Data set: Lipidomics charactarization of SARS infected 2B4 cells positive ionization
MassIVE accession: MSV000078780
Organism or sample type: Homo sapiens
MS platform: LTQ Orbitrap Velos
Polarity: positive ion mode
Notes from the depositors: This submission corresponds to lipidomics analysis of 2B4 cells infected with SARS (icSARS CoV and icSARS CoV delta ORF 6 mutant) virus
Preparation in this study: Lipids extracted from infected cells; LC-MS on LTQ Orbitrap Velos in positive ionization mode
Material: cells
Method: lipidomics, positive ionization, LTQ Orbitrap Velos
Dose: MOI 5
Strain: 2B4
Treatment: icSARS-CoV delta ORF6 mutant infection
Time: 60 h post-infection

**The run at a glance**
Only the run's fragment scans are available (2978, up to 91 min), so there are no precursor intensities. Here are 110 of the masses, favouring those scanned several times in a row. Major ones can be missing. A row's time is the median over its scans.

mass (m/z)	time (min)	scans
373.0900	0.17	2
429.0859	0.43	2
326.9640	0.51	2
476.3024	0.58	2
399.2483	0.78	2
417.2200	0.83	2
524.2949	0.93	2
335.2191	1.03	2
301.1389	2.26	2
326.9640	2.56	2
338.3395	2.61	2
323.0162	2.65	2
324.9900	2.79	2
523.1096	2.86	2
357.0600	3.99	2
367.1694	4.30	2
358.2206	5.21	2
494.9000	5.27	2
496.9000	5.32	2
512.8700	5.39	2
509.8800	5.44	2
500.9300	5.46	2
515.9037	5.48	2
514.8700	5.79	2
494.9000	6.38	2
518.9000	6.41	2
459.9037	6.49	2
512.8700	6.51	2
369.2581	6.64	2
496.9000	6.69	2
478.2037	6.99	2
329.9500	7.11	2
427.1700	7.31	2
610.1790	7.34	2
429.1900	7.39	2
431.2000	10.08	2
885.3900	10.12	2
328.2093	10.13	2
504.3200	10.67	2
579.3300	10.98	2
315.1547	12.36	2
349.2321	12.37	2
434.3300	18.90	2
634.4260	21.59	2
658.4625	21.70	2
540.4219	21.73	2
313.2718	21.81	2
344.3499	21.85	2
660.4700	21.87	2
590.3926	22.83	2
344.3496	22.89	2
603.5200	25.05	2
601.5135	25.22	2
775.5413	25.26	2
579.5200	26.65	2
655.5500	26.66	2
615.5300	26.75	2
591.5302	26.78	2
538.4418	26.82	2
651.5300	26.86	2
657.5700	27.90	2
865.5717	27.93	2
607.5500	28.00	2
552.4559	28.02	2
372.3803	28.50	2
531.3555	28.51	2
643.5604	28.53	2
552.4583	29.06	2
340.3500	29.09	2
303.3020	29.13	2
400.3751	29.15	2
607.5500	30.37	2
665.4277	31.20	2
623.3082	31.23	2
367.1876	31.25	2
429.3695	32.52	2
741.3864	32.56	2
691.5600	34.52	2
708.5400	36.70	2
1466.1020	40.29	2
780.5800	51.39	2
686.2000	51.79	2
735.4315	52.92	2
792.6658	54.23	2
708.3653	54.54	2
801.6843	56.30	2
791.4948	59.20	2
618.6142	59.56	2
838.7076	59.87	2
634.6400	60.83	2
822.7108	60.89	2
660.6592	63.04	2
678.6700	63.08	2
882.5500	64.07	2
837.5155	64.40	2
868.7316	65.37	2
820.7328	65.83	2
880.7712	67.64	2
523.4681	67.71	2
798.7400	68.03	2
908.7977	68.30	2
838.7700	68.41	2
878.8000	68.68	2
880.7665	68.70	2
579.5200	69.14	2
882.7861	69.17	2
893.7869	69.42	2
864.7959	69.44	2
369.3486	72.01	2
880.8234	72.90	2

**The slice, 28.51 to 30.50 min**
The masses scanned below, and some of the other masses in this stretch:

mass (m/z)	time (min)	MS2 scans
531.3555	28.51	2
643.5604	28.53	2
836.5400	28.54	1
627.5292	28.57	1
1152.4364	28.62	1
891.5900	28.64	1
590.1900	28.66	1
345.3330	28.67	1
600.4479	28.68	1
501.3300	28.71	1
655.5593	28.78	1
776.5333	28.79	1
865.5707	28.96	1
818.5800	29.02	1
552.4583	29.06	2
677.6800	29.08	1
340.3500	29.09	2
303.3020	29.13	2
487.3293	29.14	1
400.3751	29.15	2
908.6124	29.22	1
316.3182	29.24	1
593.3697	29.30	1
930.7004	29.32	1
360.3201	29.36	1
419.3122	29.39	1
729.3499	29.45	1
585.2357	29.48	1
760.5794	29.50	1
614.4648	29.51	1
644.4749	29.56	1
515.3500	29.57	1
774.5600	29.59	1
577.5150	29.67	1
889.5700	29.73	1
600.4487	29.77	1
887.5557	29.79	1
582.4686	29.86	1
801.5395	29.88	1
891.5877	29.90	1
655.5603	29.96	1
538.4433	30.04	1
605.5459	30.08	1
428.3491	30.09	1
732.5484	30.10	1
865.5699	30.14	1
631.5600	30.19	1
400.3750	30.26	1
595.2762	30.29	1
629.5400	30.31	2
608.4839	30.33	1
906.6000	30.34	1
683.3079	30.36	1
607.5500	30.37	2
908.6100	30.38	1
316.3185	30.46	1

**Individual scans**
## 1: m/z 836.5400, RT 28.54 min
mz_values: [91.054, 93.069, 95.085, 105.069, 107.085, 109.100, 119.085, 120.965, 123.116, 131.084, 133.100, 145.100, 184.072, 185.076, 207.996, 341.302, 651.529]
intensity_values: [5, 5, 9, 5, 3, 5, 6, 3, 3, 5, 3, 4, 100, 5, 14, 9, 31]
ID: [M+H]+ of PS 40:6, C46H78NO10P (rule-based lipid annotation). Only the total of carbons and double bonds is known.
Peak assignments:
341.302: C21H41O3+
131.084: C10H11+
119.085: C9H11+
109.100: C8H13+
105.069: C8H9+
95.085: C7H11+
93.069: C7H9+
91.054: C7H7+

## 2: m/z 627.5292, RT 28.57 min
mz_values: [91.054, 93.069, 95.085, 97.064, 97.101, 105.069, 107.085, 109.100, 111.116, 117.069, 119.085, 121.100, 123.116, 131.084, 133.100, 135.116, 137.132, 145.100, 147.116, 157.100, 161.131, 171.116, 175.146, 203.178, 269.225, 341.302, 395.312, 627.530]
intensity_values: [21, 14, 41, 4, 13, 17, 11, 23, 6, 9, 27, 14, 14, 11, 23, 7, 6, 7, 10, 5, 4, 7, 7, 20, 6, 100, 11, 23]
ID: Likely formula C41H72O5 ([M+H-H2O]+, ion C41H71O4+). Class: Glycerolipids.
Peak assignments:
627.530: C41H71O4+ precursor
395.312: C24H43O4+
341.302: C21H41O3+
269.225: C20H29+
203.178: C15H23+
175.146: C13H19+
171.116: C13H15+
161.131: C12H17+
157.100: C12H13+
147.116: C11H15+
145.100: C11H13+
137.132: C10H17+
135.116: C10H15+
133.100: C10H13+
131.084: C10H11+
123.116: C9H15+
121.100: C9H13+
119.085: C9H11+
117.069: C9H9+
111.116: C8H15+
109.100: C8H13+
107.085: C8H11+
105.069: C8H9+
97.101: C7H13+
97.064: C6H9O+
95.085: C7H11+
93.069: C7H9+
91.054: C7H7+

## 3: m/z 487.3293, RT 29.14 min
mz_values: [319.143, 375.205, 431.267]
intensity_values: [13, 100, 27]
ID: Likely formula C30H47O3P ([M+H]+, ion C30H48O3P+). Class: Benzene and substituted derivatives.
Possible structures for C30H47O3P [M+H]+ (probability):
8% CCP(=O)(Oc1ccc(C(C)(C)C)cc1C(C)(C)C)Oc1ccc(C(C)(C)C)cc1C(C)(C)C (in silico)
6% bis(2,4-ditert-butyl-6-methylphenyl) hydrogen phosphite, Cc1cc(C(C)(C)C)cc(C(C)(C)C)c1OP(O)Oc1c(C)cc(C(C)(C)C)cc1C(C)(C)C
4% bis(2,4-ditert-butylphenyl) ethyl phosphite, CCOP(Oc1ccc(C(C)(C)C)cc1C(C)(C)C)Oc1ccc(C(C)(C)C)cc1C(C)(C)C
4% bis(2,6-ditert-butyl-4-methylphenyl) hydrogen phosphite, Cc1cc(C(C)(C)C)c(OP(O)Oc2c(C(C)(C)C)cc(C)cc2C(C)(C)C)c(C(C)(C)C)c1
78% something else
Peak assignments:
431.267: C26H40O3P+
375.205: C22H32O3P+
319.143: C18H24O3P+

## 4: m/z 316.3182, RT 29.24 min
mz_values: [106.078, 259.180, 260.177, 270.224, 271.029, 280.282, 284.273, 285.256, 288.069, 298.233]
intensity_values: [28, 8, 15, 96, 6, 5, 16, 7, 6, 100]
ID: Composition C19H42NO2+; not identified further. A better scan would help confirm this.

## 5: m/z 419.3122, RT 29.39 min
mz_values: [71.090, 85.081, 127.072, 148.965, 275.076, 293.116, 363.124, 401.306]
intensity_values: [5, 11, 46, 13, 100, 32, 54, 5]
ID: Best ion formula, uncertain: C26H43O4+. Much of the strong signal is not assigned to this ion.

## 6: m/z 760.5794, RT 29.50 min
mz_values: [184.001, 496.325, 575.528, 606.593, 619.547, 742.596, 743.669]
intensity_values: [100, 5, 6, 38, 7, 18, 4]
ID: Composition C42H83NO8P+; not identified further.

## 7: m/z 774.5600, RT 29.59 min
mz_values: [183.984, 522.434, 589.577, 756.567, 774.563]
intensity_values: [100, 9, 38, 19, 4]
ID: Best ion formula, uncertain: C42H81NO9P+. A better scan would help confirm this.

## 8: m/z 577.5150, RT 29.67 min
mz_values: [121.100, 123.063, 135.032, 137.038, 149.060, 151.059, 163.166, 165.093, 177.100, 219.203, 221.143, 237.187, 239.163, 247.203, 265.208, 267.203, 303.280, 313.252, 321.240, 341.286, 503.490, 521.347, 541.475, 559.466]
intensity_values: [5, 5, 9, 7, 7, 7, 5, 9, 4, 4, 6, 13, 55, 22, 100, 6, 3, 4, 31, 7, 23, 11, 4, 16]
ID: Composition C37H69O4+; not identified further. A better scan would help confirm this.

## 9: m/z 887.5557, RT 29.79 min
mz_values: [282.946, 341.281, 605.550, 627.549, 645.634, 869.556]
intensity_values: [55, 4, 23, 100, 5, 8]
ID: Likely formula C45H85O13P ([M+Na]+, ion C45H85NaO13P+). Class: Glycerophospholipids. A better scan would help confirm this.
Peak assignments:
627.549: C38H75O6+
282.946: C6H4O11P+

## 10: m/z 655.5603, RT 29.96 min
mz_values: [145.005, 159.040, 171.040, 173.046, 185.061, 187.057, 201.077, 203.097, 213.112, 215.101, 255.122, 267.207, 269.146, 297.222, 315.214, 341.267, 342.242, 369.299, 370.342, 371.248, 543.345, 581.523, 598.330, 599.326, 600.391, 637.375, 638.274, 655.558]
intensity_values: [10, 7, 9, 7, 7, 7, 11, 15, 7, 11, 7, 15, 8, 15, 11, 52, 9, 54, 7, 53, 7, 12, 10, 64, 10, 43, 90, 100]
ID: Composition C43H75O4+; not identified further. A better scan would help confirm this. Much of the strong signal is not assigned to this ion.

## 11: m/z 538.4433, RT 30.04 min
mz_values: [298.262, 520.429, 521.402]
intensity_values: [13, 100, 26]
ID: Best ion formula, uncertain: C32H60NO5+. A better scan would help confirm this.

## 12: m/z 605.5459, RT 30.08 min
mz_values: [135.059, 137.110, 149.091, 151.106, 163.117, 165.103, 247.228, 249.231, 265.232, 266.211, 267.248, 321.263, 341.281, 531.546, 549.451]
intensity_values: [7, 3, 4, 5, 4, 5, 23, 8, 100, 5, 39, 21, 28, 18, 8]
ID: Composition C39H73O4+; not identified further. A better scan would help confirm this.

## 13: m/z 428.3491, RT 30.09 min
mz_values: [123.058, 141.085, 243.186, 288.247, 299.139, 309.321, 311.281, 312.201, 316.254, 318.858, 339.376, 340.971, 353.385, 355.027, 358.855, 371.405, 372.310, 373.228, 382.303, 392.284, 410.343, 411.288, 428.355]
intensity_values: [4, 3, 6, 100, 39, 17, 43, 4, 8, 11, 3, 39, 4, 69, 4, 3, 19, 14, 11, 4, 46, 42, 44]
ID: Best ion formula, uncertain: C28H46NO2+. A better scan would help confirm this.

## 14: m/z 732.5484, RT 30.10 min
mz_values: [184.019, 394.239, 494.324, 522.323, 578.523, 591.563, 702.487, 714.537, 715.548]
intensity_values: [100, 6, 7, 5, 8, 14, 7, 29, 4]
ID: Best ion formula, uncertain: C40H79NO8P+. A better scan would help confirm this. Much of the strong signal is not assigned to this ion.

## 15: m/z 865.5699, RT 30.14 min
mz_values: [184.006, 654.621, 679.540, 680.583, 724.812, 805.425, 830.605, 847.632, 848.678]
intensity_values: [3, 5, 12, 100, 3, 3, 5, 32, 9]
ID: Best ion formula, uncertain: C45H86O13P+. Another ion of the same compound would help confirm this.
Peak assignments:
679.540: C41H76O5P+

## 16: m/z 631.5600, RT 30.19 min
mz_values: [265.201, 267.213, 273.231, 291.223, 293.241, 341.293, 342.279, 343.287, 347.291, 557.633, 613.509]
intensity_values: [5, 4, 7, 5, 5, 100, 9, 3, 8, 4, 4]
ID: Composition C41H75O4+; not identified further. A better scan would help confirm this. Much of the strong signal is not assigned to this ion.

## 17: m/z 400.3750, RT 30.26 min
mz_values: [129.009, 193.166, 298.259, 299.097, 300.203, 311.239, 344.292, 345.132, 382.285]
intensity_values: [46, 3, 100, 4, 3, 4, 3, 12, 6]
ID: Best ion formula, uncertain: C24H50NO3+. Much of the strong signal is not assigned to this ion.

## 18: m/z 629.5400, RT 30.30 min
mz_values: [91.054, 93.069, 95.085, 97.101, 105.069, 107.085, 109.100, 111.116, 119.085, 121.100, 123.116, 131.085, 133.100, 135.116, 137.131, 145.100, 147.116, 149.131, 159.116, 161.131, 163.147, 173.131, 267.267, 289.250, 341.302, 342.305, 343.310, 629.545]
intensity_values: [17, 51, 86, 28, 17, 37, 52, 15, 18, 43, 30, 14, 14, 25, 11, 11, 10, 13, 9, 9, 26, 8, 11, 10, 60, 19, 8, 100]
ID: By mass alone: 173.131 C13H17+, 163.147 C12H19+, 161.131 C12H17+, 159.116 C12H15+, 149.131 C11H17+, 147.116 C11H15+, 145.100 C11H13+, 137.131 C10H17+, 135.116 C10H15+, 133.100 C10H13+, 131.085 C10H11+, 123.116 C9H15+, 121.100 C9H13+, 119.085 C9H11+, 111.116 C8H15+, 109.100 C8H13+, 107.085 C8H11+, 105.069 C8H9+, 97.101 C7H13+, 95.085 C7H11+, 93.069 C7H9+, 91.054 C7H7+. Possible markers: 91.054 (benzyl or tropylium). Tentative formulas, best first: C36H73N2O6+ 0.38.

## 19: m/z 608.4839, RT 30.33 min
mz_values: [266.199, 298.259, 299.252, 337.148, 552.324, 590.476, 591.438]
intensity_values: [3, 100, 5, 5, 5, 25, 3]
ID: Best ion formula, uncertain: C36H66NO6+. A better scan would help confirm this.

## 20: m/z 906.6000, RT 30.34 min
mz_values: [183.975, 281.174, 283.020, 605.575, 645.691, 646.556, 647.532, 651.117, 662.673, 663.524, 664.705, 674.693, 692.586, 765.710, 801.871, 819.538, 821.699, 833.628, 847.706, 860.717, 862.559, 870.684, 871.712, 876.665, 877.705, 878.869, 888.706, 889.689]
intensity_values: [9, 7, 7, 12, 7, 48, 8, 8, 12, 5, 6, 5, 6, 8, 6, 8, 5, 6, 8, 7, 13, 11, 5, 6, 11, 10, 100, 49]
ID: Best ion formula, uncertain: C47H89NO13P+. Much of the strong signal is not assigned to this ion.

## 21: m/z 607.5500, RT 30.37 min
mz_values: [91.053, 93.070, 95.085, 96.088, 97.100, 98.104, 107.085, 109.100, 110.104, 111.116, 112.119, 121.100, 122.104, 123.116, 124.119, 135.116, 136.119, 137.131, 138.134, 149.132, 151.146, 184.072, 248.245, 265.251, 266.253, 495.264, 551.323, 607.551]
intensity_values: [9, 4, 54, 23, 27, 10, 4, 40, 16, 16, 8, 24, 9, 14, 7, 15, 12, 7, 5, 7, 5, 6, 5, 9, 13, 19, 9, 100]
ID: By mass alone: 151.146 C11H19+, 149.132 C11H17+, 137.131 C10H17+, 135.116 C10H15+, 123.116 C9H15+, 121.100 C9H13+, 111.116 C8H15+, 109.100 C8H13+, 107.085 C8H11+, 97.100 C7H13+, 95.085 C7H11+, 93.070 C7H9+, 91.053 C7H7+. Possible markers: 91.053 (benzyl or tropylium).

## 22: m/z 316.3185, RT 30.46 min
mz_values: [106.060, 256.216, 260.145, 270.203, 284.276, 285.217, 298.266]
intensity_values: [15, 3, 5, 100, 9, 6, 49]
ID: Best ion formula, uncertain: C19H42NO2+.

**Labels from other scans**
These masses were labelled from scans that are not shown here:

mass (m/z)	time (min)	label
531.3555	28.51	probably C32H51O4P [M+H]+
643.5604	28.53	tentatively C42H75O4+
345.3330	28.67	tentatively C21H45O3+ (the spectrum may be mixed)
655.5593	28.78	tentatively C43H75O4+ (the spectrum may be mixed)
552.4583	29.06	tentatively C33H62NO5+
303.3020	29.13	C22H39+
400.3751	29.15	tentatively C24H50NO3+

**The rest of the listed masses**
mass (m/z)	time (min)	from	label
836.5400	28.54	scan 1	PS 40:6, C46H78NO10P [M+H]+
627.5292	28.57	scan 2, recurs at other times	probably C41H72O5 [M+H-H2O]+ (perhaps background, or a peak's tail)
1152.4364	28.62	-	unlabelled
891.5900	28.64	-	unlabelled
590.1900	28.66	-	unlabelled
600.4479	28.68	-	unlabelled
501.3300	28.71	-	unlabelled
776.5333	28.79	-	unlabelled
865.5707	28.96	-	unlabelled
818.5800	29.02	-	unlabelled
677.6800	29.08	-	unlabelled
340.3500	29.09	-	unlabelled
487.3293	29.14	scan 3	probably C30H47O3P [M+H]+
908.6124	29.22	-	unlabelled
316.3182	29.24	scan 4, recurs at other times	probably C19H42NO2+ (perhaps background, or a peak's tail)
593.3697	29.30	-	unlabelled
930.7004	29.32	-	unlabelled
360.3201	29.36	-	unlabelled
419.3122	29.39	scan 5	tentatively C26H43O4+ (the spectrum may be mixed)
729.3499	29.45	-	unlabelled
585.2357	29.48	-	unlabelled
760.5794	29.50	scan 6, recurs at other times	probably C42H83NO8P+ (perhaps background, or a peak's tail)
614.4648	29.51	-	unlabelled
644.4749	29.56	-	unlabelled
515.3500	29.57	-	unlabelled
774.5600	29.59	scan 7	tentatively C42H81NO9P+
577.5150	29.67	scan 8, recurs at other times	probably C37H69O4+ (perhaps background, or a peak's tail)
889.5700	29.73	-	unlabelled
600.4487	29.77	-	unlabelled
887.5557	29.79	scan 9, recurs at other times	probably C45H85O13P [M+Na]+ (perhaps background, or a peak's tail)
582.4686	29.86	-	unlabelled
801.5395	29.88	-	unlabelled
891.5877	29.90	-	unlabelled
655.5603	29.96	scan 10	probably C43H75O4+ (the spectrum may be mixed)
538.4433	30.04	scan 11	tentatively C32H60NO5+
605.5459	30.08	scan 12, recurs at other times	probably C39H73O4+ (perhaps background, or a peak's tail)
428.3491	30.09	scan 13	tentatively C28H46NO2+
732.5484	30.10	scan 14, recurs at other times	tentatively C40H79NO8P+ (the spectrum may be mixed) (perhaps background, or a peak's tail)
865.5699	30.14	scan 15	tentatively C45H86O13P+
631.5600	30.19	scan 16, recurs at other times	probably C41H75O4+ (the spectrum may be mixed) (perhaps background, or a peak's tail)
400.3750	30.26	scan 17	tentatively C24H50NO3+ (the spectrum may be mixed)
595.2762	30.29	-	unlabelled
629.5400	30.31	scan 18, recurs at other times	unlabelled (perhaps background, or a peak's tail)
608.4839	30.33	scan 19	tentatively C36H66NO6+
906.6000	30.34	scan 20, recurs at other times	tentatively C47H89NO13P+ (the spectrum may be mixed) (perhaps background, or a peak's tail)
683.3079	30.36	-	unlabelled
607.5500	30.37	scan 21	unlabelled
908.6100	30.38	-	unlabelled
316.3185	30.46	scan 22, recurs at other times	tentatively C19H42NO2+ (perhaps background, or a peak's tail)